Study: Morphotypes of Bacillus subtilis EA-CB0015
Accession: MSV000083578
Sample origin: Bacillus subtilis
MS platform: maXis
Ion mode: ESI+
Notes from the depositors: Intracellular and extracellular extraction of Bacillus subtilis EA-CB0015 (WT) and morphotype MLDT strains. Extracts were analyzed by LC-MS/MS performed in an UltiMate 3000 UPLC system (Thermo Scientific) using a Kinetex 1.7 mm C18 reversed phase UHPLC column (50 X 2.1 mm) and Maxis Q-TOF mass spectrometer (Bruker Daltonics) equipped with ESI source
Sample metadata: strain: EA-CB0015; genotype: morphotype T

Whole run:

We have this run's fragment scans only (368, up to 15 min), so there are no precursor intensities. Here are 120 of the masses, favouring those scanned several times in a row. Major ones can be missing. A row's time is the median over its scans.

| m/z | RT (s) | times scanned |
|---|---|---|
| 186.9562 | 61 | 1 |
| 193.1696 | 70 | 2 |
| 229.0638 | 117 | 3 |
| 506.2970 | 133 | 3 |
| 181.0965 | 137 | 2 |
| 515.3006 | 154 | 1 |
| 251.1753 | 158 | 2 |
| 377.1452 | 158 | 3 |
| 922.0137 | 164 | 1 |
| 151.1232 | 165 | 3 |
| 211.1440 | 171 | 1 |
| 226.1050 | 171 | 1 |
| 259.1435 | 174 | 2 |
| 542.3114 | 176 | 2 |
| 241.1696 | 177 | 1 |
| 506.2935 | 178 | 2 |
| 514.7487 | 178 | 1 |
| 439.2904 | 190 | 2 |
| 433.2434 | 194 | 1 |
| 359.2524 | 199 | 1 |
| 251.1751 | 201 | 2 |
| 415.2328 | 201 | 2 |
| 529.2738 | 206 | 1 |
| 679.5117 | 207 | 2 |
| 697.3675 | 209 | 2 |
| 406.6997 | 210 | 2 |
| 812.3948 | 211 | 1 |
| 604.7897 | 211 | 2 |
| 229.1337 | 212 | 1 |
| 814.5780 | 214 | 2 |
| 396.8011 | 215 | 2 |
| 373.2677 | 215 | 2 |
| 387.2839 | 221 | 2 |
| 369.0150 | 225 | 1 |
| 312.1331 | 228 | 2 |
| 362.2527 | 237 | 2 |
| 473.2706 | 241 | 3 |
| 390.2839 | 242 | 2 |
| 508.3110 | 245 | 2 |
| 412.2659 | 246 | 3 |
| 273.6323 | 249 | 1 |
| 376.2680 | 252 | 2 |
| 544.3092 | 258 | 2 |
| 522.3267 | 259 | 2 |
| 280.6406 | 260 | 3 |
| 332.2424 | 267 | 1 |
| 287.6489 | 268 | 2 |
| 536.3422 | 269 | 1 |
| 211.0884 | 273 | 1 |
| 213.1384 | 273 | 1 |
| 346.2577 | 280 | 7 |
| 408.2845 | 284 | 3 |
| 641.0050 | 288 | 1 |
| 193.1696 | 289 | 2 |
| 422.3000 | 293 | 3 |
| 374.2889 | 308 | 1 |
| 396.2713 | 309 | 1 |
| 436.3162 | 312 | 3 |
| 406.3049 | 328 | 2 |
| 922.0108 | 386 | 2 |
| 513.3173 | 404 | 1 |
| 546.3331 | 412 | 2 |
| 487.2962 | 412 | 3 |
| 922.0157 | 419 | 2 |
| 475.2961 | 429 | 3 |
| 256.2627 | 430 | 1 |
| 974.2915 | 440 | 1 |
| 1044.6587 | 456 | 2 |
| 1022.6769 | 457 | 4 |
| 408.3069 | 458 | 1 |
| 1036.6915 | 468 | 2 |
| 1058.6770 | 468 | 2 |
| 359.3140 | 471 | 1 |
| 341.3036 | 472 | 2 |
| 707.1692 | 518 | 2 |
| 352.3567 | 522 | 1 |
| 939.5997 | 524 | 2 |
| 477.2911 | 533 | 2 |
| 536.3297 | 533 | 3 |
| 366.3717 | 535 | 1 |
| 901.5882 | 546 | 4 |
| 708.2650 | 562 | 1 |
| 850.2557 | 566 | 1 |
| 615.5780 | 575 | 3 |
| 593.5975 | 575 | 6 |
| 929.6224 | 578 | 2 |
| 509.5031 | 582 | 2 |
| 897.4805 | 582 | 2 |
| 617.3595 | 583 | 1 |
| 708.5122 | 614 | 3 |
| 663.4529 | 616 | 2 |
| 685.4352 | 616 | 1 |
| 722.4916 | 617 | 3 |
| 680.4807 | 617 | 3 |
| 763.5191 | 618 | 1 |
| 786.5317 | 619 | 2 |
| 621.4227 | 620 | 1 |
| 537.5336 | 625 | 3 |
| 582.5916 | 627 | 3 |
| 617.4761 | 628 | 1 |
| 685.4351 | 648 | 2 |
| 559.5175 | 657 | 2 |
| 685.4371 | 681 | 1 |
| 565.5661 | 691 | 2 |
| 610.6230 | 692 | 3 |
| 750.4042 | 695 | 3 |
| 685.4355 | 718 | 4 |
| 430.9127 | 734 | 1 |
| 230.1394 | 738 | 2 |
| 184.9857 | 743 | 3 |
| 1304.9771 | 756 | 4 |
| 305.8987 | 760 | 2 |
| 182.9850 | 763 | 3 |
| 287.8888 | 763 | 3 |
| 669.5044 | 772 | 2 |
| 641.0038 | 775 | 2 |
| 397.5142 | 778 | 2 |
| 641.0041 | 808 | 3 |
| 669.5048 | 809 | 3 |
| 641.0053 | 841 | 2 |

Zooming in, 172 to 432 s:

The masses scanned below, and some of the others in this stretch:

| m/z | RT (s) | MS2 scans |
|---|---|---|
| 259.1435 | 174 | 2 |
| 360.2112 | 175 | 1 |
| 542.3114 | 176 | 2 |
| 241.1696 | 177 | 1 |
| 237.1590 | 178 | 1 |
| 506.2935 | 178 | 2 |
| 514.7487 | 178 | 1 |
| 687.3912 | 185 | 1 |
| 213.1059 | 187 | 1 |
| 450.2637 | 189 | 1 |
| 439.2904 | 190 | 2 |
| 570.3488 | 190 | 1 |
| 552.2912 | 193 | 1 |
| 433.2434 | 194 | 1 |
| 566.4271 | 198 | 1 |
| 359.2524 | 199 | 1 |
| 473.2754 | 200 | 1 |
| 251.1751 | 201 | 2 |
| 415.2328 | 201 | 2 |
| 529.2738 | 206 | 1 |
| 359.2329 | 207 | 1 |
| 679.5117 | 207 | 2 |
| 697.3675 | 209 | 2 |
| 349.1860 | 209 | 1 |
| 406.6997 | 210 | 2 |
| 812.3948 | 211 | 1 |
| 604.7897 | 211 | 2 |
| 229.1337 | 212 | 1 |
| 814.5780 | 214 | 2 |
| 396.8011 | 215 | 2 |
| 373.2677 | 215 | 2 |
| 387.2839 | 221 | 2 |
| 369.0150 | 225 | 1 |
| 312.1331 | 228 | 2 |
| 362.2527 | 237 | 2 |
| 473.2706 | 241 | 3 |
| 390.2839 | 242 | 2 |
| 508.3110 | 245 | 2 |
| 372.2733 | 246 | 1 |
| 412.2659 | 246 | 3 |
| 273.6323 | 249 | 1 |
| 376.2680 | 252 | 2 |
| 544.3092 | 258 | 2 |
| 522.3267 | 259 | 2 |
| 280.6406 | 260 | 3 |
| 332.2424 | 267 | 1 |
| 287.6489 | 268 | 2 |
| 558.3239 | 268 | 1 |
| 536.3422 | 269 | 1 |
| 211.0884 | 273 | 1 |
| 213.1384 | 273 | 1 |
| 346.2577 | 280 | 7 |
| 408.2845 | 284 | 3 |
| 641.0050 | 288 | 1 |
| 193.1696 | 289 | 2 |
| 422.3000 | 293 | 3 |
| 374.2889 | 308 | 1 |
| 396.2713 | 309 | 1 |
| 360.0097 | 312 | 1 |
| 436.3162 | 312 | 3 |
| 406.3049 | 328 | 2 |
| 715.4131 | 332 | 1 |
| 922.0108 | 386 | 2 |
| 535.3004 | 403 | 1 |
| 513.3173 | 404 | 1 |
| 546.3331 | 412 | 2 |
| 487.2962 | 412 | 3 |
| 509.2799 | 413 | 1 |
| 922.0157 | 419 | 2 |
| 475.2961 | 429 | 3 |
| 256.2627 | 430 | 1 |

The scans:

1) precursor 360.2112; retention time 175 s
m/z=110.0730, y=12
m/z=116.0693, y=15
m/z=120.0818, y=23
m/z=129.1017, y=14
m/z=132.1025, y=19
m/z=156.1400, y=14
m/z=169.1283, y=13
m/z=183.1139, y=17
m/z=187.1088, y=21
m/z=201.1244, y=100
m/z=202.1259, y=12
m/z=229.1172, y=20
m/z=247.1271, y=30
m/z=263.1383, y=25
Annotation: Likely formula C16H29N3O6 ([M+H]+, ion C16H30N3O6+). A better scan would help confirm this. (p = 0.90).
Structure candidates for C16H29N3O6 [M+H]+, most likely first:
  Asp-Leu-Leu, CC(C)CC(NC(=O)C(CC(C)C)NC(=O)C(N)CC(=O)O)C(=O)O (0.07)
  Asp-Ile-Ile, CCC(C)C(NC(=O)C(NC(=O)C(N)CC(=O)O)C(C)CC)C(=O)O (0.05)
  Asp-Ile-Leu, CCC(C)C(NC(=O)C(N)CC(=O)O)C(=O)NC(CC(C)C)C(=O)O (0.03)
  Leu-Asp-Leu, CC(C)CC(N)C(=O)NC(CC(=O)O)C(=O)NC(CC(C)C)C(=O)O (0.03)
  Leu-Asp-Ile, CCC(C)C(NC(=O)C(CC(=O)O)NC(=O)C(N)CC(C)C)C(=O)O (0.03)
  something else (0.79)
Annotated peaks:
  263.1383 C14H19N2O3+
  229.1172 C10H17N2O4+
  201.1244 C9H17N2O3+
  187.1088 C8H15N2O3+
  183.1139 C9H15N2O2+
  156.1400 C9H18NO+
  132.1025 C6H14NO2+
  129.1017 C6H13N2O+
  120.0818 C8H10N+

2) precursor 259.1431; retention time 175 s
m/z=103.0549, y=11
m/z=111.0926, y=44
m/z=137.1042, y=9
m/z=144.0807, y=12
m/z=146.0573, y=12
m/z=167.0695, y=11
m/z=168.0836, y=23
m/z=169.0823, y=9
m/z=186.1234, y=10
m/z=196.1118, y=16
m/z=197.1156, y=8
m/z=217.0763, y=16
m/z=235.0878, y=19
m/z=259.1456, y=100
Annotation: Ion formula probably C15H19N2O2+. A better scan would help confirm this.

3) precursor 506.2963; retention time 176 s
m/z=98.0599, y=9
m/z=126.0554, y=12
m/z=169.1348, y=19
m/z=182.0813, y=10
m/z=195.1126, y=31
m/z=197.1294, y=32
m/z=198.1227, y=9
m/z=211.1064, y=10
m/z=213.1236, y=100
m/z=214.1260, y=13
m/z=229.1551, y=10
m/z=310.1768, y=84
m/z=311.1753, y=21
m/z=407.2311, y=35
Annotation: Likely formula C25H39N5O6 ([M+H]+, ion C25H40N5O6+). (p = 0.93).
Structure candidates for C25H39N5O6 [M+H]+, most likely first:
  CC(C)C(N)C(=O)N1CCCC1C(=O)N1CCCC1C(=O)N1CCCC1C(=O)N1CCCC1C(=O)O (in silico) (0.20)
  something else (0.80)
Annotated peaks:
  407.2311 C20H31N4O5+ (C5H9NO lost)
  311.1753 C19H23N2O2+
  310.1768 C15H24N3O4+
  229.1551 C11H21N2O3+
  213.1236 C10H17N2O3+
  198.1227 C9H16N3O2+
  197.1294 C10H17N2O2+
  195.1126 C10H15N2O2+
  182.0813 C9H12NO3+
  169.1348 C9H17N2O+
  126.0554 C6H8NO2+
  98.0599 C5H8NO+

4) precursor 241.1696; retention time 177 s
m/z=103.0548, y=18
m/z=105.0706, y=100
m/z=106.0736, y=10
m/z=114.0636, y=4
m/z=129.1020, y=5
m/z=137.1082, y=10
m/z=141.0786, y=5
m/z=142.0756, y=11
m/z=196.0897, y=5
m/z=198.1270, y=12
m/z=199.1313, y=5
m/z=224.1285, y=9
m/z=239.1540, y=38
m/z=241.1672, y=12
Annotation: Likely formula C16H20N2 ([M+H]+, ion C16H21N2+). A better scan would help confirm this. (p = 0.78).
Annotated peaks:
  198.1270 C14H16N+ (C2H5N lost)
  137.1082 C8H13N2+
  105.0706 C8H9+
  103.0548 C8H7+

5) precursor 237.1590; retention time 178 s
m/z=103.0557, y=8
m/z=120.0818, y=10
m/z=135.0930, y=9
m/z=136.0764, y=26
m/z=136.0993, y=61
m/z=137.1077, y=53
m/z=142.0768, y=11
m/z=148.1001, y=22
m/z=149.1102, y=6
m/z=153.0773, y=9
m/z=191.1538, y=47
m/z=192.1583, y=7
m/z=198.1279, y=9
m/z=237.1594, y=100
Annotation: Likely formula C13H20N2O2 ([M+H]+, ion C13H21N2O2+). (p = 0.97). Likely class: Carboxylic acids and derivatives.
Annotated peaks:
  237.1594 C13H21N2O2+ (precursor)
  191.1538 C12H19N2+ (CH2O2 lost)
  137.1077 C8H13N2+
  136.0764 C8H10NO+
  135.0930 C8H11N2+
  120.0818 C8H10N+
  103.0557 C8H7+

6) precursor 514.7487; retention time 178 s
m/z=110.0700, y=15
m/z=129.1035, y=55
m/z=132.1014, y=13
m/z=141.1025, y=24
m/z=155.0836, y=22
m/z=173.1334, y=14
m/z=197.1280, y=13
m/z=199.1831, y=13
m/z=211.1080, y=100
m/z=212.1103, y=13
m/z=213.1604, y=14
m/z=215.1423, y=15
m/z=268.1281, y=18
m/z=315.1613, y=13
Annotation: By mass alone: 173.1334 C13H17+, 129.1035 C6H13N2O+.

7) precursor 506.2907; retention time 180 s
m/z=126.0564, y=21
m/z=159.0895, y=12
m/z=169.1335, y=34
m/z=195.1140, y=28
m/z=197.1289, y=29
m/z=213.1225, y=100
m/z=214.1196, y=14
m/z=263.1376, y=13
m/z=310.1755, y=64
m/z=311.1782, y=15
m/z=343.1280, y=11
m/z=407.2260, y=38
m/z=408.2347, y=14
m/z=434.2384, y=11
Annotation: By mass alone: 126.0564 C6H8NO2+.

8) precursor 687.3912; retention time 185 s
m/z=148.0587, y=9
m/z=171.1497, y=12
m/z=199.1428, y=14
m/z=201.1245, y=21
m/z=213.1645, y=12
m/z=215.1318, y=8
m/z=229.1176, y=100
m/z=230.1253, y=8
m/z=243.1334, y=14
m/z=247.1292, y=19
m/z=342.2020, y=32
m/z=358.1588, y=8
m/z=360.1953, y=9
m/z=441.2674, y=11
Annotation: Likely formula C31H54N6O11 ([M+H]+, ion C31H55N6O11+). A better scan would help confirm this. (p = 0.88).
Annotated peaks:
  243.1334 C11H19N2O4+
  230.1253 C8H16N5O3+
  213.1645 C16H21+
  201.1245 C9H17N2O3+
  171.1497 C9H19N2O+

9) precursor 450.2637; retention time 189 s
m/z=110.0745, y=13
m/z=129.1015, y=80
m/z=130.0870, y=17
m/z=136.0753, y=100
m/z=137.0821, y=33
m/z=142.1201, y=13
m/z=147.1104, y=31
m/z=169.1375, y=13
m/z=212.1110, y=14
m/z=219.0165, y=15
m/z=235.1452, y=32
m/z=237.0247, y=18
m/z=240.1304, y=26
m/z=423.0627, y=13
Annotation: Unassigned.

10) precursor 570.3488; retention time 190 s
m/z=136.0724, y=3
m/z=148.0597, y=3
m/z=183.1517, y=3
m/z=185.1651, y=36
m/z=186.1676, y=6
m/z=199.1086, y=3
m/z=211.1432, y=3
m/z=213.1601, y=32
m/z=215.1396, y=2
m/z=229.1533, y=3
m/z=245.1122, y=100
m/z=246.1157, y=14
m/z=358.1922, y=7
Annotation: Likely formula C27H47N5O8 ([M+H]+, ion C27H48N5O8+). (p = 0.97).
Annotated peaks:
  358.1922 C11H28N5O8+
  213.1601 C11H21N2O2+
  185.1651 C10H21N2O+

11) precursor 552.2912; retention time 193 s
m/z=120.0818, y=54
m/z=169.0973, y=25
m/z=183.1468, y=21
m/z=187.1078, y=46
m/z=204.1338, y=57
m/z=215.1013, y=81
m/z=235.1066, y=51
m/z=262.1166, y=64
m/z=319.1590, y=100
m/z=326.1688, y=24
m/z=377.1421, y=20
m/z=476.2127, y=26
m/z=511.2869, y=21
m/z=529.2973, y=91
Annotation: By mass alone: 120.0818 C8H10N+.

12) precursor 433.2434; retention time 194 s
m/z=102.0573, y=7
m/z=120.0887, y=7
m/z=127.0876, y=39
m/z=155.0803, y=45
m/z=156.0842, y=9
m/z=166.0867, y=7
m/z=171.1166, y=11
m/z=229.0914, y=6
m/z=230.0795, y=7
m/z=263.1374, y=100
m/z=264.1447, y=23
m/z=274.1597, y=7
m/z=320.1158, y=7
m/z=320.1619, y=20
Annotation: Ion formula probably C22H33N4O5+. A better scan would help confirm this. (p = 0.75).
Structure candidates for C22H32N4O5 [M+H]+, most likely first:
  CC(N)C(=O)NC(C(=O)N1CCCC1C(=O)NC(Cc1ccccc1)C(=O)O)C(C)C (0.15)
  CCC(C)C(N)C(=O)NCC(=O)N1CCCC1C(=O)NC(Cc1ccccc1)C(=O)O (in silico) (0.04)
  something else (0.81)
Annotated peaks:
  320.1619 C16H22N3O4+
  274.1597 C20H20N+
  230.0795 C8H12N3O5+
  171.1166 C13H15+
  166.0867 C9H12NO2+
  127.0876 C6H11N2O+

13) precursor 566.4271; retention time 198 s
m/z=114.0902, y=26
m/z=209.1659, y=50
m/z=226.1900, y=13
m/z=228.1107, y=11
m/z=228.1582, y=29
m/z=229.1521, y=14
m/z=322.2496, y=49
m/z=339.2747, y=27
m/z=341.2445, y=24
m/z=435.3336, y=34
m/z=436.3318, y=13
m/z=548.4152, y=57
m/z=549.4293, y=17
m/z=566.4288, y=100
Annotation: Likely formula C30H55N5O5 ([M+H]+, ion C30H56N5O5+). (p = 0.80).
Structure candidates for C30H55N5O5 [M+H]+, most likely first:
  O=C1CCCCCNC(=O)CCCCCNC(=O)CCCCCNC(=O)CCCCCNC(=O)CCCCCN1 (0.45)
  something else (0.55)
Annotated peaks:
  566.4288 C30H56N5O5+ (precursor)
  548.4152 C30H54N5O4+ (H2O lost)
  435.3336 C24H43N4O3+
  341.2445 C18H33N2O4+
  339.2747 C18H35N4O2+
  322.2496 C18H32N3O2+
  228.1107 C8H14N5O3+
  226.1900 C12H24N3O+
  209.1659 C12H21N2O+

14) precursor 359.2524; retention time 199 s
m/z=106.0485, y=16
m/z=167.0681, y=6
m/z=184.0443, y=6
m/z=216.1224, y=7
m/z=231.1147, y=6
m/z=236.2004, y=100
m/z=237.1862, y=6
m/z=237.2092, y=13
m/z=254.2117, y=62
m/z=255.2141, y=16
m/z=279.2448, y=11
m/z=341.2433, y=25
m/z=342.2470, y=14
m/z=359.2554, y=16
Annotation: Losses from the precursor: H2O to 341.2433. Ranked ion formulas (unconfirmed): C18H35N2O5+ 0.84. If right, neutral C18H34N2O5, [M+H]+. Under C18H35N2O5+: assigned product ions: 341.2433 C18H33N2O4+, 279.2448 C17H31N2O+, 254.2117 C15H28NO2+, 237.1862 C15H25O2+, 236.2004 C15H26NO+, 216.1224 C10H18NO4+, 167.0681 C4H11N2O5+.

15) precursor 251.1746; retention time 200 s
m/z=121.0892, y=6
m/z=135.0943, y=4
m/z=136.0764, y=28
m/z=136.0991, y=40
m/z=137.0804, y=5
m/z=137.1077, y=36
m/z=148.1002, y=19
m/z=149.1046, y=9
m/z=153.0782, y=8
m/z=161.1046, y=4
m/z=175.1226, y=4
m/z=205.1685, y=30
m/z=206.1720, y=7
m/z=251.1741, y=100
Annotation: Likely formula C14H22N2O2 ([M+H]+, ion C14H23N2O2+). (p = 0.96).
Annotated peaks:
  251.1741 C14H23N2O2+ (precursor)
  175.1226 C11H15N2+ (C3H8O2 lost)
  137.1077 C8H13N2+
  136.0764 C8H10NO+

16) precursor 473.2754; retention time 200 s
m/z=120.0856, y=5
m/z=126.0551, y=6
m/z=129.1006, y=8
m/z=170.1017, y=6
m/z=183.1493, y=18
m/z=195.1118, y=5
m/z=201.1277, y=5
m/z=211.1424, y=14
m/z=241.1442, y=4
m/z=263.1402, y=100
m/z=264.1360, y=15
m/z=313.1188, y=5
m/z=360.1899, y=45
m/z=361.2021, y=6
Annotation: Ion formula probably C25H37N4O5+. (p = 0.61).
Annotated peaks:
  360.1899 C19H26N3O4+
  313.1188 C17H17N2O4+
  264.1360 C13H18N3O3+
  263.1402 C14H19N2O3+
  211.1424 C6H19N4O4+
  201.1277 C14H17O+
  195.1118 C10H15N2O2+
  183.1493 C10H19N2O+
  126.0551 C6H8NO2+

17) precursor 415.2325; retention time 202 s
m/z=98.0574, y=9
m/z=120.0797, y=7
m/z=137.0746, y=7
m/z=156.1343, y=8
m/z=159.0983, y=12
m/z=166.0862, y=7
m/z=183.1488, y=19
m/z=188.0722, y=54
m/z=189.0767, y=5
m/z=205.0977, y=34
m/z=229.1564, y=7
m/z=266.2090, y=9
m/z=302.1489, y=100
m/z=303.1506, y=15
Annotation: [M+H]+ of C22H30N4O4; a weak lead is CCC(C)C(N)C(=O)N1CCCC1C(=O)NC(Cc1c[nH]c2ccccc12)C(=O)O or something close to it. (p = 0.52). Likely class: Carboxylic acids and derivatives.
Structure candidates for C22H30N4O4 [M+H]+, most likely first:
  CCC(C)C(N)C(=O)N1CCCC1C(=O)NC(Cc1c[nH]c2ccccc12)C(=O)O (0.23)
  CC(C)CC(N)C(=O)N1CCCC1C(=O)NC(Cc1c[nH]c2ccccc12)C(=O)O (0.16)
  something else (0.61)
Annotated peaks:
  302.1489 C16H20N3O3+
  229.1564 C11H21N2O3+
  205.0977 C11H13N2O2+
  188.0722 C11H10NO2+
  183.1488 C10H19N2O+
  166.0862 C9H12NO2+
  120.0797 C8H10N+

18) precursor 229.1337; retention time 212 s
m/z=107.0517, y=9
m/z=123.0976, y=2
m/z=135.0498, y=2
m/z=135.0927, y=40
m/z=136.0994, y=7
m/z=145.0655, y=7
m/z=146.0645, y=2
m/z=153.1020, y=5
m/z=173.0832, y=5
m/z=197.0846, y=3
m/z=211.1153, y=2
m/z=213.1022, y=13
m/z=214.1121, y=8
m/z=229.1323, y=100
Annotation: Likely formula C14H16N2O ([M+H]+, ion C14H17N2O+). (p = 0.79).
Annotated peaks:
  229.1323 C14H17N2O+ (precursor)
  213.1022 C13H13N2O+ (CH4 lost)
  153.1020 C8H13N2O+ (C6H4 lost)
  145.0655 C10H9O+ (C4H8N2 lost)
  135.0927 C8H11N2+ (C6H6O lost)

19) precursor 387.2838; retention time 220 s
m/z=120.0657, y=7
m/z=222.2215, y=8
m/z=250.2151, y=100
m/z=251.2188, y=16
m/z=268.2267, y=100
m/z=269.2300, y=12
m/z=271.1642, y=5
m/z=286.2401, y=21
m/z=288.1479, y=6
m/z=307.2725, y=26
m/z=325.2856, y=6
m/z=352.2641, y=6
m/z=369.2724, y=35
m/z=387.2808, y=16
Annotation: Likely formula C20H38N2O5 ([M+H]+, ion C20H39N2O5+). (p = 0.93).
Annotated peaks:
  325.2856 C19H37N2O2+ (CH2O3 lost)
  307.2725 C19H35N2O+ (CH4O4 lost)
  286.2401 C16H32NO3+
  271.1642 C13H23N2O4+
  268.2267 C16H30NO2+
  250.2151 C16H28NO+
  222.2215 C15H28N+
  120.0657 C4H10NO3+

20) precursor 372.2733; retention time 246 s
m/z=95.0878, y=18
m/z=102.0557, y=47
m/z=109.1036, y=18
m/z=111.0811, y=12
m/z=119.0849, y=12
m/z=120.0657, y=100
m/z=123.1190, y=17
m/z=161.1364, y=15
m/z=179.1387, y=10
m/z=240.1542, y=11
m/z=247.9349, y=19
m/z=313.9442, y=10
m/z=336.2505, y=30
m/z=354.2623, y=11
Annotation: Likely formula C20H37NO5 ([M+H]+, ion C20H38NO5+). (p = 0.94). Likely class: Carboxylic acids and derivatives.
Structure candidates for C20H37NO5 [M+H]+, most likely first:
  CCCCCCCCC(=O)CCCCCCC(=O)NC(C(=O)O)C(C)O (in silico) (0.11)
  something else (0.89)
Annotated peaks:
  354.2623 C20H36NO4+ (H2O lost)
  120.0657 C4H10NO3+
  119.0849 C9H11+
  111.0811 C7H11O+
  102.0557 C4H8NO2+

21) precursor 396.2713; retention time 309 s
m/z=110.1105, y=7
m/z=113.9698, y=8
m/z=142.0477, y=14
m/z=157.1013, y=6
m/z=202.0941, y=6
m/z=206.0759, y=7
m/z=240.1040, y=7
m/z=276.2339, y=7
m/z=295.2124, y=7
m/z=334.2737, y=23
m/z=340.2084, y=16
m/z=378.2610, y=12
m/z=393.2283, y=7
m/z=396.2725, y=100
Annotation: Ion formula probably C20H39NNaO5+. (p = 0.60).
Annotated peaks:
  396.2725 C20H39NNaO5+ (precursor)
  378.2610 C20H37NNaO4+ (H2O lost)
  340.2084 C16H31NNaO5+ (C4H8 lost)
  334.2737 C19H37NNaO2+ (CH2O3 lost)
  276.2339 C18H30NO+
  157.1013 C12H13+
  142.0477 C4H9NNaO3+

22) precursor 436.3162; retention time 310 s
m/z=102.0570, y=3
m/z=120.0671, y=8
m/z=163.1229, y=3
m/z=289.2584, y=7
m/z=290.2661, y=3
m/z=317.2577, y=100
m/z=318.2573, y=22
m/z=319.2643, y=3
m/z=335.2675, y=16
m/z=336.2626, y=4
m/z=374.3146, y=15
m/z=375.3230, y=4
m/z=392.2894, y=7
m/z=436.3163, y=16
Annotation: Ranked ion formulas (unconfirmed): C24H42N3O4+ 0.75. If right, neutral C24H41N3O4, [M+H]+. Under C24H42N3O4+: peaks explained: 392.2894 C22H38N3O3+, 335.2675 C20H35N2O2+, 318.2573 C19H32N3O+, 317.2577 C20H33N2O+, 120.0671 C4H10NO3+.

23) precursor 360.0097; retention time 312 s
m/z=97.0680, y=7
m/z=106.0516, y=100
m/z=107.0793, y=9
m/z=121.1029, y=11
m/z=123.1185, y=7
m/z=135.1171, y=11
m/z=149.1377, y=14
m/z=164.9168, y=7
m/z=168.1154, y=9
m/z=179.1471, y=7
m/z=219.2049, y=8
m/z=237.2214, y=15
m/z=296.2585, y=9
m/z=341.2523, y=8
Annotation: By mass alone: 135.1171 C10H15+, 123.1185 C9H15+, 121.1029 C9H13+.

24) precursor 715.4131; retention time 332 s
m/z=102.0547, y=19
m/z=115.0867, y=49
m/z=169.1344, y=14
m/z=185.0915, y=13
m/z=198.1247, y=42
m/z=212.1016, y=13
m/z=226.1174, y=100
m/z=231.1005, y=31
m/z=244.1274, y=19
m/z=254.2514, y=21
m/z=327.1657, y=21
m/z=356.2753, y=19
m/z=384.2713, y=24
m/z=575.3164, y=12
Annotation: By mass alone: 115.0867 C5H11N2O+, 102.0547 C4H8NO2+.

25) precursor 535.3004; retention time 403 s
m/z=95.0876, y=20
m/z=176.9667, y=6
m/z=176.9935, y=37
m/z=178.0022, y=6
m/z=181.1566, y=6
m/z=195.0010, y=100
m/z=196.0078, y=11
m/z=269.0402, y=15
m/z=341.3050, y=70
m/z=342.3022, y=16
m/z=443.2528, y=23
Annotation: Composition C24H49NaO9P+; not identified further.

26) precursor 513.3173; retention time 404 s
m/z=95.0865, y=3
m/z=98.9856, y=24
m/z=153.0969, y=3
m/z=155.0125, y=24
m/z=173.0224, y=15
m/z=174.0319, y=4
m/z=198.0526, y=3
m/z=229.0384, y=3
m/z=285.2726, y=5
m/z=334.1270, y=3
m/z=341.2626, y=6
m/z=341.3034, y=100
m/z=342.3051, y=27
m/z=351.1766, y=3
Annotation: Probably LPG 18:0, C24H49O9P, as [M+H]+. (p = 0.77).
Annotated peaks:
  341.3034 C21H41O3+
  98.9856 H4O4P+

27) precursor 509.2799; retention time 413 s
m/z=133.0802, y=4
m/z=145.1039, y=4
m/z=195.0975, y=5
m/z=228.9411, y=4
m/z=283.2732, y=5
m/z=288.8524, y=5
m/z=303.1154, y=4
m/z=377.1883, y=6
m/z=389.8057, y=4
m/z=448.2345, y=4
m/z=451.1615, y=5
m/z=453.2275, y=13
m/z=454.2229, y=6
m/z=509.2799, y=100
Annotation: Composition C29H43NaO4P+; not identified further. Another ion of the same compound would help confirm this.

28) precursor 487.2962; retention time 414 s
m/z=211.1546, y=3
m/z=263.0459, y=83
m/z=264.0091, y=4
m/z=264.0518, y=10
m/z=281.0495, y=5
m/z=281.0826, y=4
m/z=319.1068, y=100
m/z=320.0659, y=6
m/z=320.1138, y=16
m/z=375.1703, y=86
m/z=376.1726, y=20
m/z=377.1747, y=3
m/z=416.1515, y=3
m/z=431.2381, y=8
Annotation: Ion formula probably C29H44O4P+. A better scan would help confirm this. (p = 0.83).
Annotated peaks:
  431.2381 C25H36O4P+ (C4H8 lost)
  375.1703 C21H28O4P+
  263.0459 C13H12O4P+

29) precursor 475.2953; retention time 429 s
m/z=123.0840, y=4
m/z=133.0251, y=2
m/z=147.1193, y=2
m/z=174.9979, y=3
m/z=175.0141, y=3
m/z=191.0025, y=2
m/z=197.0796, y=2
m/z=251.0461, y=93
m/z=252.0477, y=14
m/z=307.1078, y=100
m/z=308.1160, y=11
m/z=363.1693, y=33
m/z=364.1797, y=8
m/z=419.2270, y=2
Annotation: Likely formula C28H43O4P ([M+H]+, ion C28H44O4P+). (p = 0.88). Likely class: Organic phosphoric acids and derivatives.
Annotated peaks:
  307.1078 C16H20O4P+
  251.0461 C12H12O4P+

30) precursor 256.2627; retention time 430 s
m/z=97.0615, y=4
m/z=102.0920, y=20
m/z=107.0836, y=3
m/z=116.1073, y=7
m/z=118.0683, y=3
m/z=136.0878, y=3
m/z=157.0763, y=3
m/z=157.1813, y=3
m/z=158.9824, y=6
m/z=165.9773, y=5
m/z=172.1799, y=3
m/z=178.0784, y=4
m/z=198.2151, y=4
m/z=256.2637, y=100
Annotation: Ion formula probably C16H34NO+.

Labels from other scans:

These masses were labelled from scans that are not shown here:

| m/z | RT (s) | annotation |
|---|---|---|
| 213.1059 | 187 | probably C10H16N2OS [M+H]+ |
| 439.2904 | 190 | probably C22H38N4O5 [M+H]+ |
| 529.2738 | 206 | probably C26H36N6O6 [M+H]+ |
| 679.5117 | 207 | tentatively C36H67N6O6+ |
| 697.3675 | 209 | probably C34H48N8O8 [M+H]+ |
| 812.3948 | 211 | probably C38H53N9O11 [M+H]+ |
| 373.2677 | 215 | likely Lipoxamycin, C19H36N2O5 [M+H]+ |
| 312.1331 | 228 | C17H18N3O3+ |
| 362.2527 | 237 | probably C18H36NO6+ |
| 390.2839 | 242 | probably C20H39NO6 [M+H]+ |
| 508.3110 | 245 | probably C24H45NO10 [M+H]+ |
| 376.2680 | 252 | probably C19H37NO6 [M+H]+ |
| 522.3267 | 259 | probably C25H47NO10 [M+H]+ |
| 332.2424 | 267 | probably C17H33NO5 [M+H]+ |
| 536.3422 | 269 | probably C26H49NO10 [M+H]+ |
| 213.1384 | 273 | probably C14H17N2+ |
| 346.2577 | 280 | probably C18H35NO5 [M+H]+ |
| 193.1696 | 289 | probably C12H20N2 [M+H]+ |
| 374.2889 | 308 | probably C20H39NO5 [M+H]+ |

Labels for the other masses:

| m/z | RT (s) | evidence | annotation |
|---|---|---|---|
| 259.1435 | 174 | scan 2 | tentatively C15H19N2O2+ |
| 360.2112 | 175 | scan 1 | probably C16H29N3O6 [M+H]+ |
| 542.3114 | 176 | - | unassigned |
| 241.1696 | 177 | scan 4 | probably C16H20N2 [M+H]+ |
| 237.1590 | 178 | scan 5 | probably C13H20N2O2 [M+H]+ |
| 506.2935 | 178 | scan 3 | probably C25H39N5O6 [M+H]+ |
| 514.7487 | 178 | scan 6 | unassigned |
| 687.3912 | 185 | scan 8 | probably C31H54N6O11 [M+H]+ |
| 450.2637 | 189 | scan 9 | unassigned |
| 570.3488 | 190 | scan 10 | probably C27H47N5O8 [M+H]+ |
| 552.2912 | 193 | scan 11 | unassigned |
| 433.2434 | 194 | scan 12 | tentatively C22H33N4O5+ |
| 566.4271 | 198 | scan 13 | probably C30H55N5O5 [M+H]+ |
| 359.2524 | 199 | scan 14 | unassigned |
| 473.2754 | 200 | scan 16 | tentatively C25H37N4O5+ |
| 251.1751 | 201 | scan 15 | probably C14H22N2O2 [M+H]+ |
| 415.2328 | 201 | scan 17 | tentatively CCC(C)C(N)C(=O)N1CCCC1C(=O)NC(Cc1c[nH]c2ccccc12)C(=O)O or an isomer, C22H30N4O4 [M+H]+ |
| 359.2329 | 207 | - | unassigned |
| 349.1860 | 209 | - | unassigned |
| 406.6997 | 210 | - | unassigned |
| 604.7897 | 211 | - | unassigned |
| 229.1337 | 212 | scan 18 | probably C14H16N2O [M+H]+ |
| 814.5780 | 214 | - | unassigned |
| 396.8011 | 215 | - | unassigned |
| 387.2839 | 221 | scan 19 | probably C20H38N2O5 [M+H]+ |
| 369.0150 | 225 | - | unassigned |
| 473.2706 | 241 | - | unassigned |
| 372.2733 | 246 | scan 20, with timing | probably [M+H-H2O]+ of the molecule that gives 390.2839 (C20H39NO6) |
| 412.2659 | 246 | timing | probably [M+Na]+ of the molecule that gives 390.2839 (C20H39NO6) |
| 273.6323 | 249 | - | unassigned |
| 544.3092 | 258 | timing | probably [M+Na]+ of the molecule that gives 522.3267 (C25H47NO10) |
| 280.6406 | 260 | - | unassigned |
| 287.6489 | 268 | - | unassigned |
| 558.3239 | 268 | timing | probably [M+Na]+ of the molecule that gives 536.3422 (C26H49NO10) |
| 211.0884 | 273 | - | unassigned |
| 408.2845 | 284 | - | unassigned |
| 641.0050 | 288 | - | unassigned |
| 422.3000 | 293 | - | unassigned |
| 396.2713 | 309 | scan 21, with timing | probably [M+Na]+ of the molecule that gives 374.2889 (C20H39NO5) |
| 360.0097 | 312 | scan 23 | unassigned |
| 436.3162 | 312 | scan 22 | unassigned |
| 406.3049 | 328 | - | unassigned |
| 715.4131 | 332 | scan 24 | unassigned |
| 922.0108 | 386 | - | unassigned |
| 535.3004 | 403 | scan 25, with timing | probably [M+Na]+ of the molecule that gives 513.3173 (likely LPG 18:0) |
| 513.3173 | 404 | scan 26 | likely LPG 18:0, C24H49O9P [M+H]+ |
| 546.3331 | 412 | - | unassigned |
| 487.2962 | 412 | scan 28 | tentatively C29H44O4P+ |
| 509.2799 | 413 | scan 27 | probably C29H43NaO4P+ |
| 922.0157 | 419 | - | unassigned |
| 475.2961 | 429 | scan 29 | probably C28H43O4P [M+H]+ |
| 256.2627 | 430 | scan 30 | tentatively C16H34NO+ |

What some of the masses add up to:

- At 242 s, 3 masses probably come from one molecule, C20H39NO6: 390.2839 [M+H]+, 412.2659 [M+Na]+ and 372.2733 [M+H-H2O]+.
- At 259 s, 2 masses probably come from one molecule, C25H47NO10: 522.3267 [M+H]+ and 544.3092 [M+Na]+.
- At 269 s, 2 masses probably come from one molecule, C26H49NO10: 536.3422 [M+H]+ and 558.3239 [M+Na]+.
- At 308 s, 2 masses probably come from one molecule, C20H39NO5: 374.2889 [M+H]+ and 396.2713 [M+Na]+.
- At 404 s, 2 masses probably come from one molecule, likely LPG 18:0 (C24H49O9P): 513.3173 [M+H]+ and 535.3004 [M+Na]+.